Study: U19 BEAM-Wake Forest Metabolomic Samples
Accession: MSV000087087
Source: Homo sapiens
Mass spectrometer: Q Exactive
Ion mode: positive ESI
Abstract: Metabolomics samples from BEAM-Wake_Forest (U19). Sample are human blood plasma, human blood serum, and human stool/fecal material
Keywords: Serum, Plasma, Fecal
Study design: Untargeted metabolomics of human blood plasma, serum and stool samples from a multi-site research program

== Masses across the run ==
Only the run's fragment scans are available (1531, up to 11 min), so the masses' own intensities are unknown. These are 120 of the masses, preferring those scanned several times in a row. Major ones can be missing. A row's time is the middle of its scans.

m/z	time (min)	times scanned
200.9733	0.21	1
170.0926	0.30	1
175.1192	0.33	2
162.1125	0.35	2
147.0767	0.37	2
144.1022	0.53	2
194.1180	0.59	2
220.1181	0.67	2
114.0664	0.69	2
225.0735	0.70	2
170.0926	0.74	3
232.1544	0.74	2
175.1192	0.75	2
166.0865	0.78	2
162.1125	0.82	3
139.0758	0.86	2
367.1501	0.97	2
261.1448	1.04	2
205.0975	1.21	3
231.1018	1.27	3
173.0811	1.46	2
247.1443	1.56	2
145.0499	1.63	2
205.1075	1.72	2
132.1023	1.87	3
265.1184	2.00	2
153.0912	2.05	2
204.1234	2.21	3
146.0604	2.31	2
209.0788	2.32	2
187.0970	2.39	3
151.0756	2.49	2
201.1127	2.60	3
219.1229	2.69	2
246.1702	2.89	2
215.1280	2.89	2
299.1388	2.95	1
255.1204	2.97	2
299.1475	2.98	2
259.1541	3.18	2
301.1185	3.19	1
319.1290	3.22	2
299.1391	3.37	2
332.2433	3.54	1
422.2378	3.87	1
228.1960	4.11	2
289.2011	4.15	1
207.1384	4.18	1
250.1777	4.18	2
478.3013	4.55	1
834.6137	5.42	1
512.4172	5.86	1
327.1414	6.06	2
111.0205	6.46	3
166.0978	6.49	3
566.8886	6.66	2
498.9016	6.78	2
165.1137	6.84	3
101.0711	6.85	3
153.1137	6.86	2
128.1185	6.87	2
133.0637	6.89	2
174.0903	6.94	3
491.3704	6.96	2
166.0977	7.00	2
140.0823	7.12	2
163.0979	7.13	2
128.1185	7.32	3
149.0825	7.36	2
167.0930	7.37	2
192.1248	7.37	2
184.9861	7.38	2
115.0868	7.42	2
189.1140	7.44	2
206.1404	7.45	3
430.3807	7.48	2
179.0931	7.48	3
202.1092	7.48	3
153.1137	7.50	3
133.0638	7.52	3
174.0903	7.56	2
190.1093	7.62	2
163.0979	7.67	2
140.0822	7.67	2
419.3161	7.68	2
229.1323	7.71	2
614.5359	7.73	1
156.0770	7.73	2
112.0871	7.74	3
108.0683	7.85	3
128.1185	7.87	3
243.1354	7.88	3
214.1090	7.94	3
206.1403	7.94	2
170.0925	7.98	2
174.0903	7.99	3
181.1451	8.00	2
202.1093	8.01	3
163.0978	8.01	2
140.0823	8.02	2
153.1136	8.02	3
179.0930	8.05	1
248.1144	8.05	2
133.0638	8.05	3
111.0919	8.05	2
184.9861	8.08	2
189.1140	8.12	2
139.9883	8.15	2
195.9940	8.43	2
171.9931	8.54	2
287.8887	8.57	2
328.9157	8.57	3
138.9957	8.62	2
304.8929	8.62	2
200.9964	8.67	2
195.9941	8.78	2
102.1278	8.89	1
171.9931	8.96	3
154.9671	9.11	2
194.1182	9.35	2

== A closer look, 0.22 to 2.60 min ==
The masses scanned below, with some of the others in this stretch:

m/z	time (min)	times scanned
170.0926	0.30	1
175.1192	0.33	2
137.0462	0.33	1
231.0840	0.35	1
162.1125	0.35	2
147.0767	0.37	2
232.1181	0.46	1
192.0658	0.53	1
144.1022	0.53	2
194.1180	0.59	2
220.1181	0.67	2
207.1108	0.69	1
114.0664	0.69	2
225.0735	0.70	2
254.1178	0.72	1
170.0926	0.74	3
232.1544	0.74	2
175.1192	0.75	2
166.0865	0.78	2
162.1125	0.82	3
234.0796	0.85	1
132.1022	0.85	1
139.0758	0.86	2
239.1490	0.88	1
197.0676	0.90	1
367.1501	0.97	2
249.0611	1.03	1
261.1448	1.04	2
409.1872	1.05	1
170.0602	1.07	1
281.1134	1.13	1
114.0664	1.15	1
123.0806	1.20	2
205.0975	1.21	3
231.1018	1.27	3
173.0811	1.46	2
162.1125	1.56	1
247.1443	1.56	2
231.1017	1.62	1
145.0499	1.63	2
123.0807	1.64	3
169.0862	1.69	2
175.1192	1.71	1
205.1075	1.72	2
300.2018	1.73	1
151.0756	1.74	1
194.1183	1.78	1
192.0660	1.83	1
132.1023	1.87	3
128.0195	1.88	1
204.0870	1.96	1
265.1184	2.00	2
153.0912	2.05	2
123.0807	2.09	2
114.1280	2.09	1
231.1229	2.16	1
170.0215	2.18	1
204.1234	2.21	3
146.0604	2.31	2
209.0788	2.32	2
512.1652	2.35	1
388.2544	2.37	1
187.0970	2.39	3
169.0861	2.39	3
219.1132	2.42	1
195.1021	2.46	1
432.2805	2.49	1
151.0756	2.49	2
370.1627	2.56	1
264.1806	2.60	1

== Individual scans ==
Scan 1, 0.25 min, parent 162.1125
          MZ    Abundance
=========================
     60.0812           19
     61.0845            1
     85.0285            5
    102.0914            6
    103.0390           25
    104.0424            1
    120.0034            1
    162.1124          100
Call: Composition C7H16NO3+; not identified further. Estimated probability 1.00.
Fragment ions:
- 60.0812 = C3H10N+
- 85.0285 = C4H5O2+
- 102.0914 = C5H12NO+
- 103.0390 = C4H7O3+
- 162.1124 = C7H16NO3+ (precursor)

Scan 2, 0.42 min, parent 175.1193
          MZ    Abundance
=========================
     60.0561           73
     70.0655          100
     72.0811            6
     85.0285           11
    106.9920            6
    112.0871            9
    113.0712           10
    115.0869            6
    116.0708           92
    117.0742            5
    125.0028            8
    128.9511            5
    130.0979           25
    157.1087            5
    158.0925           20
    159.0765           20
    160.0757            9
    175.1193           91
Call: Tentative: Arginine (C6H14N4O2, [M+H]+), O=C(O)C(N)CCCNC(=N)N, or a close isomer. Compound class: Carboxylic acids and derivatives.
Fragment ions:
- 70.0655 = C4H8N+
- 72.0811 = C4H10N+
- 112.0871 = C5H10N3+
- 113.0712 = C5H9N2O+
- 115.0869 = C5H11N2O+
- 116.0708 = C5H10NO2+
- 130.0979 = C5H12N3O+
- 157.1087 = C6H13N4O+
- 158.0925 = C6H12N3O2+
- 175.1193 = C6H15N4O2+ (precursor)

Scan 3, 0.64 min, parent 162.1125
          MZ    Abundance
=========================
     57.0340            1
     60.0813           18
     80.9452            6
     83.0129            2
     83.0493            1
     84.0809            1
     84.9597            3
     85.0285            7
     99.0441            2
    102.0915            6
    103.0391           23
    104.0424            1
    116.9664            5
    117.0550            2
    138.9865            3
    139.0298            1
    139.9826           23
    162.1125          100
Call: Composition C7H16NO3+; not identified further. Estimated probability 0.92.
Fragment ions:
- 57.0340 = C3H5O+
- 60.0813 = C3H10N+
- 83.0129 = C4H3O2+
- 83.0493 = C5H7O+
- 84.0809 = C5H10N+
- 85.0285 = C4H5O2+
- 99.0441 = C5H7O2+
- 102.0915 = C5H12NO+
- 103.0391 = C4H7O3+
- 117.0550 = C5H9O3+
- 162.1125 = C7H16NO3+ (precursor)

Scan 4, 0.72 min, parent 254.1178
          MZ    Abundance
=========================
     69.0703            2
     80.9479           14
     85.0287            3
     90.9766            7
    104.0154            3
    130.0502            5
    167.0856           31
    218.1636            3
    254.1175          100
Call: Composition C16H16NO2+; not identified further. This scan alone may not settle the call. Estimated probability 0.90.
Fragment ions:
- 69.0703 = C5H9+
- 85.0287 = C4H5O2+
- 167.0856 = C13H11+
- 254.1175 = C16H16NO2+ (precursor)

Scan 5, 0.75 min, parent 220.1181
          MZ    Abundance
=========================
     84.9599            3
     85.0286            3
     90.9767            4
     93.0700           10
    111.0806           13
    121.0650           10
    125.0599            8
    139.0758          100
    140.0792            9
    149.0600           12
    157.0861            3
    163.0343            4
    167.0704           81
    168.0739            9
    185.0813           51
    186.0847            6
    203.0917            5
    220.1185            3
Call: Likely formula C9H14O5 ([M+NH4]+, ion C9H18NO5+). Estimated probability 0.97.
Ranked candidates for C9H14O5 [M+NH4]+:
- 4-oxononanedioic acid, O=C(O)CCCCC(=O)CCC(=O)O 8%
- 5-oxononanedioic acid, O=C(O)CCCC(=O)CCCC(=O)O 5%
- none of these 87%
Fragment ions:
- 93.0700 = C7H9+
- 111.0806 = C7H11O+
- 121.0650 = C8H9O+
- 125.0599 = C7H9O2+
- 139.0758 = C8H11O2+
- 149.0600 = C9H9O2+
- 167.0704 = C9H11O3+
- 185.0813 = C9H13O4+
- 203.0917 = C9H15O5+
- 220.1185 = C9H18NO5+ (precursor)

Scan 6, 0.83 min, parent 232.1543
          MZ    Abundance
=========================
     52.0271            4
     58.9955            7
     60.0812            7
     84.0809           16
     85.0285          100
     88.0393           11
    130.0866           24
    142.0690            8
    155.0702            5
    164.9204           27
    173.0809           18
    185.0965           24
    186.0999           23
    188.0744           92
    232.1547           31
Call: CAR 4:0, C11H21NO4, [M+H]+; acylcarnitine by its class-specific fragments.
Fragment ions:
- 60.0812 = C3H10N+
- 84.0809 = C5H10N+
- 85.0285 = C4H5O2+
- 88.0393 = C3H6NO2+
- 130.0866 = C6H12NO2+
- 155.0702 = C8H11O3+
- 173.0809 = C8H13O4+
- 232.1547 = C11H22NO4+ (precursor)

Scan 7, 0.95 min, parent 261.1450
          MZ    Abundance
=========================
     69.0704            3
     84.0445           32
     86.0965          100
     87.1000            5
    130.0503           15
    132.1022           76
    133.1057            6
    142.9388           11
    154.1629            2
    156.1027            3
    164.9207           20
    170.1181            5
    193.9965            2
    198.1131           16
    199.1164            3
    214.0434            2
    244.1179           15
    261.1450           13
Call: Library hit: gamma-Glutamylleucine; C11H20N2O5; [M+H]+; C(C(C)C)C(NC(=O)CCC(N)C(=O)O)C(=O)O. Isomers are not excluded.
Fragment ions:
- 84.0445 = C4H6NO+
- 86.0965 = C5H12N+
- 130.0503 = C5H8NO3+
- 132.1022 = C6H14NO2+
- 170.1181 = C9H16NO2+
- 198.1131 = C10H16NO3+
- 244.1179 = C11H18NO5+
- 261.1450 = C11H21N2O5+ (precursor)

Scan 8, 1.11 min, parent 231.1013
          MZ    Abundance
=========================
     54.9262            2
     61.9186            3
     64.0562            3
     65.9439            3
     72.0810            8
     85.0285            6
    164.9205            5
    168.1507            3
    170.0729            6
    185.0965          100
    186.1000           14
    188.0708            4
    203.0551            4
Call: Likely formula C14H14O3 ([M+H]+, ion C14H15O3+). This scan alone may not settle the call. Estimated probability 0.90.
Fragment ions:
- 85.0285 = C4H5O2+
- 185.0965 = C13H13O+

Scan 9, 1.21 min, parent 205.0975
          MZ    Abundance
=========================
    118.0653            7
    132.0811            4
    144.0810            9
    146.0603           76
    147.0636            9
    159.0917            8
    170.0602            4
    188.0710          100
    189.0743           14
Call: C11H12N2O2, seen as [M+H]+. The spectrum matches Tryptophan, NC(Cc1c[nH]c2ccccc12)C(=O)O (MSI level 2). Ambiguous: O=C(O)CNCc1c[nH]c2ccccc12 fits too.
Fragment ions:
- 118.0653 = C8H8N+
- 132.0811 = C9H10N+
- 144.0810 = C10H10N+
- 146.0603 = C9H8NO+
- 159.0917 = C10H11N2+
- 170.0602 = C11H8NO+
- 188.0710 = C11H10NO2+

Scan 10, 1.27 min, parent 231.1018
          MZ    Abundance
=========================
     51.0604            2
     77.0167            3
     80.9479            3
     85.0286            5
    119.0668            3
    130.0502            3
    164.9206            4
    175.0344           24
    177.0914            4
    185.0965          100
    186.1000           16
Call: Likely formula C14H14O3 ([M+H]+, ion C14H15O3+). Estimated probability 0.95.
Fragment ions:
- 85.0286 = C4H5O2+
- 177.0914 = C11H13O2+
- 185.0965 = C13H13O+

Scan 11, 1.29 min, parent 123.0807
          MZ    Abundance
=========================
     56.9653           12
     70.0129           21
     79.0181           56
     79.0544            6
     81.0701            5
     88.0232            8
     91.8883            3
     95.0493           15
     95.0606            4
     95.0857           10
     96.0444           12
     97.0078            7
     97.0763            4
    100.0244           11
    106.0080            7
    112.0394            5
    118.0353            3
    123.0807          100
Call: Likely formula C8H10O ([M+H]+, ion C8H11O+). Estimated probability 0.94.
Fragment ions:
- 79.0181 = C5H3O+
- 79.0544 = C6H7+
- 81.0701 = C6H9+
- 95.0493 = C6H7O+
- 95.0857 = C7H11+
- 123.0807 = C8H11O+ (precursor)

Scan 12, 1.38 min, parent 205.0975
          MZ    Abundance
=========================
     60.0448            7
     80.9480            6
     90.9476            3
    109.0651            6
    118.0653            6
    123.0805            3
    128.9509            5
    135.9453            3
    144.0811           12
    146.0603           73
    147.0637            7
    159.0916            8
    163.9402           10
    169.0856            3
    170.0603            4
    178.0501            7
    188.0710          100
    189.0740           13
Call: Tentative: Tryptophan (C11H12N2O2, [M+H]+), NC(Cc1c[nH]c2ccccc12)C(=O)O, or a close isomer. Alternative with the same formula: O=C(O)CNCc1c[nH]c2ccccc12. Compound class: Organoheterocyclic compounds > Indoles and derivatives.
Fragment ions:
- 118.0653 = C8H8N+
- 144.0811 = C10H10N+
- 146.0603 = C9H8NO+
- 159.0916 = C10H11N2+
- 170.0603 = C11H8NO+
- 188.0710 = C11H10NO2+

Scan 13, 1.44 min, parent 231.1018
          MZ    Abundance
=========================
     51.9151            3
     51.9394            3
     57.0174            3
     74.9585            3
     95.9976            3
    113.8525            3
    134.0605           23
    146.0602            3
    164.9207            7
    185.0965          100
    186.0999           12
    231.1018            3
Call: Likely formula C14H14O3 ([M+H]+, ion C14H15O3+). Estimated probability 0.96.
Fragment ions:
- 185.0965 = C13H13O+
- 231.1018 = C14H15O3+ (precursor)

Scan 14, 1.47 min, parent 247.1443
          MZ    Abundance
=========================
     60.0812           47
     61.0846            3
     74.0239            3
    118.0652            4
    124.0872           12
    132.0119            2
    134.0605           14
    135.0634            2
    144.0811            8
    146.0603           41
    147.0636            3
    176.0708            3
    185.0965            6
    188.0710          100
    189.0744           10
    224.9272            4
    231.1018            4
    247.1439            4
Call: C14H18N2O2, seen as [M+H]+. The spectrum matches Hypaphorine, C[N+](C)(C)C(Cc1c[nH]c2ccccc12)C(=O)[O-] (MSI level 2).
Fragment ions:
- 60.0812 = C3H10N+ protonated trimethylamine
- 118.0652 = C8H8N+
- 144.0811 = C10H10N+
- 146.0603 = C9H8NO+
- 188.0710 = C11H10NO2+
- 247.1439 = C14H19N2O2+ (precursor)

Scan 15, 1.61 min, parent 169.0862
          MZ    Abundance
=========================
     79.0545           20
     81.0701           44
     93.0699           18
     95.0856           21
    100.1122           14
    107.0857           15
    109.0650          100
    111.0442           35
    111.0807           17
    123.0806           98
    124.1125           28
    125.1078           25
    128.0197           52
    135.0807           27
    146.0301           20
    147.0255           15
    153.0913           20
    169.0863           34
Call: Likely formula C9H12O3 ([M+H]+, ion C9H13O3+). Estimated probability 0.91.
Ranked candidates for C9H12O3 [M+H]+:
- 3,5-dimethyl-5-(2-oxopropyl)furan-2-one, CC(=O)CC1(C)C=C(C)C(=O)O1 10%
- 3-methyl-2-(3-oxobutyl)-2H-furan-5-one, CC(=O)CCC1OC(=O)C=C1C 9%
- CC(=O)CCC1=C(C)COC1=O (in silico) 6%
- none of these 75%
Fragment ions:
- 79.0545 = C6H7+
- 81.0701 = C6H9+
- 93.0699 = C7H9+
- 95.0856 = C7H11+
- 107.0857 = C8H11+
- 109.0650 = C7H9O+
- 111.0442 = C6H7O2+
- 111.0807 = C7H11O+
- 123.0806 = C8H11O+
- 169.0863 = C9H13O3+ (precursor)

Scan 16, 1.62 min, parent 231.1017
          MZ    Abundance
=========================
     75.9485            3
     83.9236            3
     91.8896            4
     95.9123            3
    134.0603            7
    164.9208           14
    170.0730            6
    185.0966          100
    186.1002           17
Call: Likely formula C14H14O3 ([M+H]+, ion C14H15O3+). Estimated probability 0.97.
Fragment ions:
- 185.0966 = C13H13O+

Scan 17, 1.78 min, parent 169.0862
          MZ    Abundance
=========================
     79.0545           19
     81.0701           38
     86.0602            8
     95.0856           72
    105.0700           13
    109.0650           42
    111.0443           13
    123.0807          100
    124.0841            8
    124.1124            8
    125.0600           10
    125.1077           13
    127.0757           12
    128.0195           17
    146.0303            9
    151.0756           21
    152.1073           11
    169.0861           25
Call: Composition C9H13O3+; not identified further. May be an in-source fragment. Estimated probability 1.00.
Fragment ions:
- 79.0545 = C6H7+
- 81.0701 = C6H9+
- 95.0856 = C7H11+
- 105.0700 = C8H9+
- 109.0650 = C7H9O+
- 111.0443 = C6H7O2+
- 123.0807 = C8H11O+
- 125.0600 = C7H9O2+
- 127.0757 = C7H11O2+
- 151.0756 = C9H11O2+
- 169.0861 = C9H13O3+ (precursor)

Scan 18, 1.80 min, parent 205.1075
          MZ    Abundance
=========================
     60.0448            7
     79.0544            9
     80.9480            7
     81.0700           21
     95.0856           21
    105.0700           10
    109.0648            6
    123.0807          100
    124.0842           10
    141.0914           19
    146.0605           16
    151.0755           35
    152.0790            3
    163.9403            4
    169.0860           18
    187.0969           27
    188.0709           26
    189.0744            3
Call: Likely formula C9H16O5 ([M+H]+, ion C9H17O5+). Estimated probability 0.97.
Ranked candidates for C9H16O5 [M+H]+:
- 4-hydroxynonanedioic acid, O=C(O)CCCCC(O)CCC(=O)O 15%
- 3-hydroxynonanedioic acid, O=C(O)CCCCCC(O)CC(=O)O (in silico) 8%
- 2-hydroxynonanedioic acid, O=C(O)CCCCCCC(O)C(=O)O 7%
- none of these 70%
Fragment ions:
- 79.0544 = C6H7+
- 81.0700 = C6H9+
- 95.0856 = C7H11+
- 105.0700 = C8H9+
- 109.0648 = C7H9O+
- 123.0807 = C8H11O+
- 141.0914 = C8H13O2+
- 151.0755 = C9H11O2+
- 169.0860 = C9H13O3+
- 187.0969 = C9H15O4+

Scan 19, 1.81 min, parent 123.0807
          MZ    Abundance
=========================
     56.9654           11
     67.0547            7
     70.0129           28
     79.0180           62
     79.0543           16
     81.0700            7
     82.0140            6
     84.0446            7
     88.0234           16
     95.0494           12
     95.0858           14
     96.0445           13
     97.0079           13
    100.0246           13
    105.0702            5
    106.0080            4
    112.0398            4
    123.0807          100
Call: Composition C8H11O+; not identified further. May be an in-source fragment. Estimated probability 0.99.
Fragment ions:
- 67.0547 = C5H7+
- 79.0180 = C5H3O+
- 79.0543 = C6H7+
- 81.0700 = C6H9+
- 95.0494 = C6H7O+
- 95.0858 = C7H11+
- 105.0702 = C8H9+
- 123.0807 = C8H11O+ (precursor)

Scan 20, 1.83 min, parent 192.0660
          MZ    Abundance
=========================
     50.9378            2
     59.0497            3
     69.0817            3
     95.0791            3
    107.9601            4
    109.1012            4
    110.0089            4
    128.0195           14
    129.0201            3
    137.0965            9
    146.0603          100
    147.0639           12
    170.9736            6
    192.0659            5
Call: Likely formula C10H9NO3 ([M+H]+, ion C10H10NO3+). This scan alone may not settle the call. Estimated probability 0.93.
Ranked candidates for C10H9NO3 [M+H]+:
- (2-oxo-2,3-dihydro-1H-indol-3-yl)acetic acid, O=C(O)CC1C(O)=Nc2ccccc21 20%
- 3-oxo-2,4-dihydro-1H-quinoline-2-carboxylic acid, O=C(O)C1Nc2ccccc2CC1=O 6%
- 2-oxo-1,2,3,4-tetrahydroquinoline-4-carboxylic acid, O=C(O)C1CC(O)=Nc2ccccc21 3%
- 5-hydroxyindole-3-acetic acid, O=C(O)Cc1c[nH]c2ccc(O)cc12 3%
- none of these 68%
Fragment ions:
- 146.0603 = C9H8NO+
- 192.0659 = C10H10NO3+ (precursor)

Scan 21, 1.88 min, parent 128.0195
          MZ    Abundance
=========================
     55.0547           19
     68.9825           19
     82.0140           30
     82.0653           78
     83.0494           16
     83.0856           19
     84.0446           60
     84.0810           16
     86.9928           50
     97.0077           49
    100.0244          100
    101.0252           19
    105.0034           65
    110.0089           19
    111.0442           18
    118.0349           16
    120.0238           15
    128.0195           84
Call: Likely magnesium adduct ion: MgC3H6NO3+. Estimated probability 0.79.

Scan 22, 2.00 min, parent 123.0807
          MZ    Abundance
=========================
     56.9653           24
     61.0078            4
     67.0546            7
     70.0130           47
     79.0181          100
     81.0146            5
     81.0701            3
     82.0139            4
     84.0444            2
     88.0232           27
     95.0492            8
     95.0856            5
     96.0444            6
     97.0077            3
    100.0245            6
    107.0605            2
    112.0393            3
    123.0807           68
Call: Likely formula C8H10O ([M+H]+, ion C8H11O+). Estimated probability 0.98.
Fragment ions:
- 67.0546 = C5H7+
- 79.0181 = C5H3O+
- 95.0492 = C6H7O+
- 95.0856 = C7H11+
- 123.0807 = C8H11O+ (precursor)

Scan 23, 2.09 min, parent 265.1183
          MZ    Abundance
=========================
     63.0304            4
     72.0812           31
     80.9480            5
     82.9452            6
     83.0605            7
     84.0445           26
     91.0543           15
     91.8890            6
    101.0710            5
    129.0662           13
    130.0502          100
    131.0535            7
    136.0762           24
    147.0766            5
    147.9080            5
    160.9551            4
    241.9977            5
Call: Tentative: Phenylacetylglutamine (C13H16N2O4, [M+H]+), NC(=O)CCC(NC(=O)Cc1ccccc1)C(=O)O, or a close isomer. Belongs to Organic acids and derivatives / Carboxylic acids and derivatives.
Fragment ions:
- 83.0605 = C4H7N2+
- 84.0445 = C4H6NO+
- 91.0543 = C7H7+
- 101.0710 = C4H9N2O+
- 129.0662 = C5H9N2O2+
- 130.0502 = C5H8NO3+
- 136.0762 = C8H10NO+
- 147.0766 = C5H11N2O3+

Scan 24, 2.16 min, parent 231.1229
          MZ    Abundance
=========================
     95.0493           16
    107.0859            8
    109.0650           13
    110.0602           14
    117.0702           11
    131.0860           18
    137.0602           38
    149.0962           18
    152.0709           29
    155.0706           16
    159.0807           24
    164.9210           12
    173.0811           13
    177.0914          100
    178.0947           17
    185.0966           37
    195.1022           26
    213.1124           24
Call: Likely formula C11H18O5 ([M+H]+, ion C11H19O5+). Estimated probability 0.86.
Fragment ions:
- 95.0493 = C6H7O+
- 107.0859 = C8H11+
- 109.0650 = C7H9O+
- 117.0702 = C9H9+
- 131.0860 = C10H11+
- 137.0602 = C8H9O2+
- 149.0962 = C10H13O+
- 155.0706 = C8H11O3+
- 159.0807 = C11H11O+
- 173.0811 = C8H13O4+
- 177.0914 = C11H13O2+
- 195.1022 = C11H15O3+
- 213.1124 = C11H17O4+

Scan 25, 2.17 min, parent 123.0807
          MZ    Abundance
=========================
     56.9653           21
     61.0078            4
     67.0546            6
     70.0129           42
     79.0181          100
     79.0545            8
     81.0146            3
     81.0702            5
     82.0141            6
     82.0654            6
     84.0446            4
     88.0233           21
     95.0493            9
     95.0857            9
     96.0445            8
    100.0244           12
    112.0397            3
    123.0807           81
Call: Likely formula C8H10O ([M+H]+, ion C8H11O+). Estimated probability 0.97.
Fragment ions:
- 67.0546 = C5H7+
- 79.0181 = C5H3O+
- 79.0545 = C6H7+
- 81.0702 = C6H9+
- 95.0493 = C6H7O+
- 95.0857 = C7H11+
- 123.0807 = C8H11O+ (precursor)

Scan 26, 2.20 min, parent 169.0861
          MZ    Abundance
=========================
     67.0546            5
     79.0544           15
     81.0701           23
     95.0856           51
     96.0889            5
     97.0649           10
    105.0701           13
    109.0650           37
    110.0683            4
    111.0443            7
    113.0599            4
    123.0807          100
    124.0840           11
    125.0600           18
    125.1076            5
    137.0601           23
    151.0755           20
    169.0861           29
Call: Composition C9H13O3+; not identified further. Estimated probability 1.00.
Fragment ions:
- 67.0546 = C5H7+
- 79.0544 = C6H7+
- 81.0701 = C6H9+
- 95.0856 = C7H11+
- 97.0649 = C6H9O+
- 105.0701 = C8H9+
- 109.0650 = C7H9O+
- 111.0443 = C6H7O2+
- 123.0807 = C8H11O+
- 125.0600 = C7H9O2+
- 137.0601 = C8H9O2+
- 151.0755 = C9H11O2+
- 169.0861 = C9H13O3+ (precursor)

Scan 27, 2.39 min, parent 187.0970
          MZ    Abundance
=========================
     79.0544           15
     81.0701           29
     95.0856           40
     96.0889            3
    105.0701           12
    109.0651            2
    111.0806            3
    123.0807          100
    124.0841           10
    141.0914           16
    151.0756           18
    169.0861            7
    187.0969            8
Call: Composition C9H15O4+; not identified further. Estimated probability 1.00.
Fragment ions:
- 79.0544 = C6H7+
- 81.0701 = C6H9+
- 95.0856 = C7H11+
- 105.0701 = C8H9+
- 123.0807 = C8H11O+
- 141.0914 = C8H13O2+
- 151.0756 = C9H11O2+
- 169.0861 = C9H13O3+
- 187.0969 = C9H15O4+ (precursor)

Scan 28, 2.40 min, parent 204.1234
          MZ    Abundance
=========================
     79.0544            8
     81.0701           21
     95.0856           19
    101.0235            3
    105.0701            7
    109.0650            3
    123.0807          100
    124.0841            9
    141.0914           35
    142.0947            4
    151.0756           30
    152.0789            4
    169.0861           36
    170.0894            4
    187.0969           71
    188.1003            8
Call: Likely formula C9H14O4 ([M+NH4]+, ion C9H18NO4+). Estimated probability 0.98.
Fragment ions:
- 79.0544 = C6H7+
- 81.0701 = C6H9+
- 95.0856 = C7H11+
- 105.0701 = C8H9+
- 123.0807 = C8H11O+
- 141.0914 = C8H13O2+
- 151.0756 = C9H11O2+
- 169.0861 = C9H13O3+
- 187.0969 = C9H15O4+

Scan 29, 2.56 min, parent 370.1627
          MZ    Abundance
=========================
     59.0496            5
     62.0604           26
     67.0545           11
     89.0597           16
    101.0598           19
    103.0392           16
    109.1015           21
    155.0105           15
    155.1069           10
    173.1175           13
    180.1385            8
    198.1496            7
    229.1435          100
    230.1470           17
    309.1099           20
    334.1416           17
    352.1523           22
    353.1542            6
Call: Likely formula C14H28NO8P ([M+H]+, ion C14H29NO8P+). Estimated probability 0.96. Class: Glycerophospholipids.
Fragment ions:
- 59.0496 = C3H7O+
- 62.0604 = C2H8NO+
- 67.0545 = C5H7+
- 89.0597 = C4H9O2+
- 101.0598 = C5H9O2+
- 103.0392 = C4H7O3+
- 109.1015 = C8H13+
- 155.0105 = C3H8O5P+
- 155.1069 = C9H15O2+
- 173.1175 = C9H17O3+
- 180.1385 = C11H18NO+
- 198.1496 = C11H20NO2+
- 229.1435 = C12H21O4+
- 309.1099 = C12H22O7P+
- 334.1416 = C14H25NO6P+
- 352.1523 = C14H27NO7P+

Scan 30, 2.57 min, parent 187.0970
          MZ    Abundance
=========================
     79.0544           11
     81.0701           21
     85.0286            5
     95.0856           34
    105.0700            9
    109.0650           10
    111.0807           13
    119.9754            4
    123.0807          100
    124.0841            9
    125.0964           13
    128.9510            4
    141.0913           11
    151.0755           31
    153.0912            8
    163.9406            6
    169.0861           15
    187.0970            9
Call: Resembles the [M+H]+ spectrum of Azelaic acid (O=C(O)CCCCCCCC(=O)O, m/z 189.1121); the precursor differs by -H2. 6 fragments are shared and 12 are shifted. Likely C9H14O4, observed as [M+H]+. Treat the relationship as a lead only.
Fragment ions:
- 79.0544 = C6H7+
- 81.0701 = C6H9+
- 85.0286 = C4H5O2+
- 95.0856 = C7H11+
- 105.0700 = C8H9+
- 109.0650 = C7H9O+
- 111.0807 = C7H11O+
- 123.0807 = C8H11O+
- 125.0964 = C8H13O+
- 141.0913 = C8H13O2+
- 151.0755 = C9H11O2+
- 169.0861 = C9H13O3+
- 187.0970 = C9H15O4+ (precursor)

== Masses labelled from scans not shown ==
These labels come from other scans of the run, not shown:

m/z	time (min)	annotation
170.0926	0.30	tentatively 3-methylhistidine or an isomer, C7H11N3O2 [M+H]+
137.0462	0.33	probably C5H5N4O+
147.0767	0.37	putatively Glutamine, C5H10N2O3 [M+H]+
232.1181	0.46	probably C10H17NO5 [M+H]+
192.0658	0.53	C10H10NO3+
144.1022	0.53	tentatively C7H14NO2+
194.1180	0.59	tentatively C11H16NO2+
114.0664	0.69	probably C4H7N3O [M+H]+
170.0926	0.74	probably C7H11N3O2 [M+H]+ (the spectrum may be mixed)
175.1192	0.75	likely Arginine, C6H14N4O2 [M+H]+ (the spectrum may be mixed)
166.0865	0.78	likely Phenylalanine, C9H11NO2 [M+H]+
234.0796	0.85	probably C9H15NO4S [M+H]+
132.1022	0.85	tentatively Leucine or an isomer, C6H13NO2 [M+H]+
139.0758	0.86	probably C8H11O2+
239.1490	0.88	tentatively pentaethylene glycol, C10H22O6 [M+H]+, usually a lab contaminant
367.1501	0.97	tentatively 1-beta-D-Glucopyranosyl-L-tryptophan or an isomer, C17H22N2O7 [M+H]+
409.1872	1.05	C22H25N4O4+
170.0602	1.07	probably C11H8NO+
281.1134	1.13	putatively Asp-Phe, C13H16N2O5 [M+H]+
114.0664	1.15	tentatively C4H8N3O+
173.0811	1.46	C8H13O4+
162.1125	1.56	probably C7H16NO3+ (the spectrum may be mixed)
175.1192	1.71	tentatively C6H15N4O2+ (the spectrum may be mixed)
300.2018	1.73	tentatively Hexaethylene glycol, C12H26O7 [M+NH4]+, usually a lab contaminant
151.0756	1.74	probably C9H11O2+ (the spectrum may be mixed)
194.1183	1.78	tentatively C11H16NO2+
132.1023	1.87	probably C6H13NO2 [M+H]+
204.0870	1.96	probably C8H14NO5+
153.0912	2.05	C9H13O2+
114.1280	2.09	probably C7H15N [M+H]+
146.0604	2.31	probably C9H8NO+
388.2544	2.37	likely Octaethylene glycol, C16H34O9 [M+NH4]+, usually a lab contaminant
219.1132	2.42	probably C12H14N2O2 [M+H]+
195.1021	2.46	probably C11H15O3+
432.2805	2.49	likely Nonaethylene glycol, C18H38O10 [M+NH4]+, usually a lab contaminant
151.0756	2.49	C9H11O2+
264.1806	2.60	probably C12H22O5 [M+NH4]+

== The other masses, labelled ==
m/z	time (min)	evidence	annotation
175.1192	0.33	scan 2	tentatively Arginine or an isomer, C6H14N4O2 [M+H]+
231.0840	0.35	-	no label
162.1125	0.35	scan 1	C7H16NO3+
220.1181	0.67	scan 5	probably C9H14O5 [M+NH4]+
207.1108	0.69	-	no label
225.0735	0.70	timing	probably [M+Na]+ of the molecule that gives 220.1181 (C9H14O5)
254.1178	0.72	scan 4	probably C16H16NO2+
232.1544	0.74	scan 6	CAR 4:0, C11H21NO4 [M+H]+
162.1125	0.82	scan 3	C7H16NO3+
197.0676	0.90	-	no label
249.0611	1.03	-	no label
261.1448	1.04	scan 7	putatively gamma-Glutamylleucine or an isomer, C11H20N2O5 [M+H]+
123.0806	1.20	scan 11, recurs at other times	probably C8H10O [M+H]+ (perhaps background, or a peak's tail)
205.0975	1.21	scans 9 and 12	putatively Tryptophan or an isomer, C11H12N2O2 [M+H]+
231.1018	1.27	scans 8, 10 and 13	probably C14H14O3 [M+H]+
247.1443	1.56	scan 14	putatively Hypaphorine, C14H18N2O2 [M+H]+
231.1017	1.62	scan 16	probably C14H14O3 [M+H]+
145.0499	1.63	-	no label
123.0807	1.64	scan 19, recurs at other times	C8H11O+ (perhaps background, or a peak's tail)
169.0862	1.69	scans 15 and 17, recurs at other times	probably C9H12O3 [M+H]+ (perhaps background, or a peak's tail)
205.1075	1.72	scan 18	probably C9H16O5 [M+H]+
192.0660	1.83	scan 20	probably C10H9NO3 [M+H]+
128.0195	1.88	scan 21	probably a magnesium adduct ion
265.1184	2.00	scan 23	tentatively Phenylacetylglutamine or an isomer, C13H16N2O4 [M+H]+
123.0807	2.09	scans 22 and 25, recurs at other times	probably C8H10O [M+H]+ (perhaps background, or a peak's tail)
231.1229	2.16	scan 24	probably C11H18O5 [M+H]+
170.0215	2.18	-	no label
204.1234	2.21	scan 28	probably C9H14O4 [M+NH4]+
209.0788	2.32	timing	probably [M+Na]+ of the molecule that gives 187.0970 (C9H14O4)
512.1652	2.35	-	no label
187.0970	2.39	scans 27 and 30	probably C9H14O4 [M+H]+
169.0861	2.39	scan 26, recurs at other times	C9H13O3+ (perhaps background, or a peak's tail)
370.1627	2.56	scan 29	probably C14H28NO8P [M+H]+

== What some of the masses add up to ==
- At 0.67 min, 2 masses probably come from one molecule, C9H14O5: 220.1181 [M+NH4]+ and 225.0735 [M+Na]+.
- At 2.39 min, 2 masses probably come from one molecule, C9H14O4: 187.0970 [M+H]+ and 209.0788 [M+Na]+.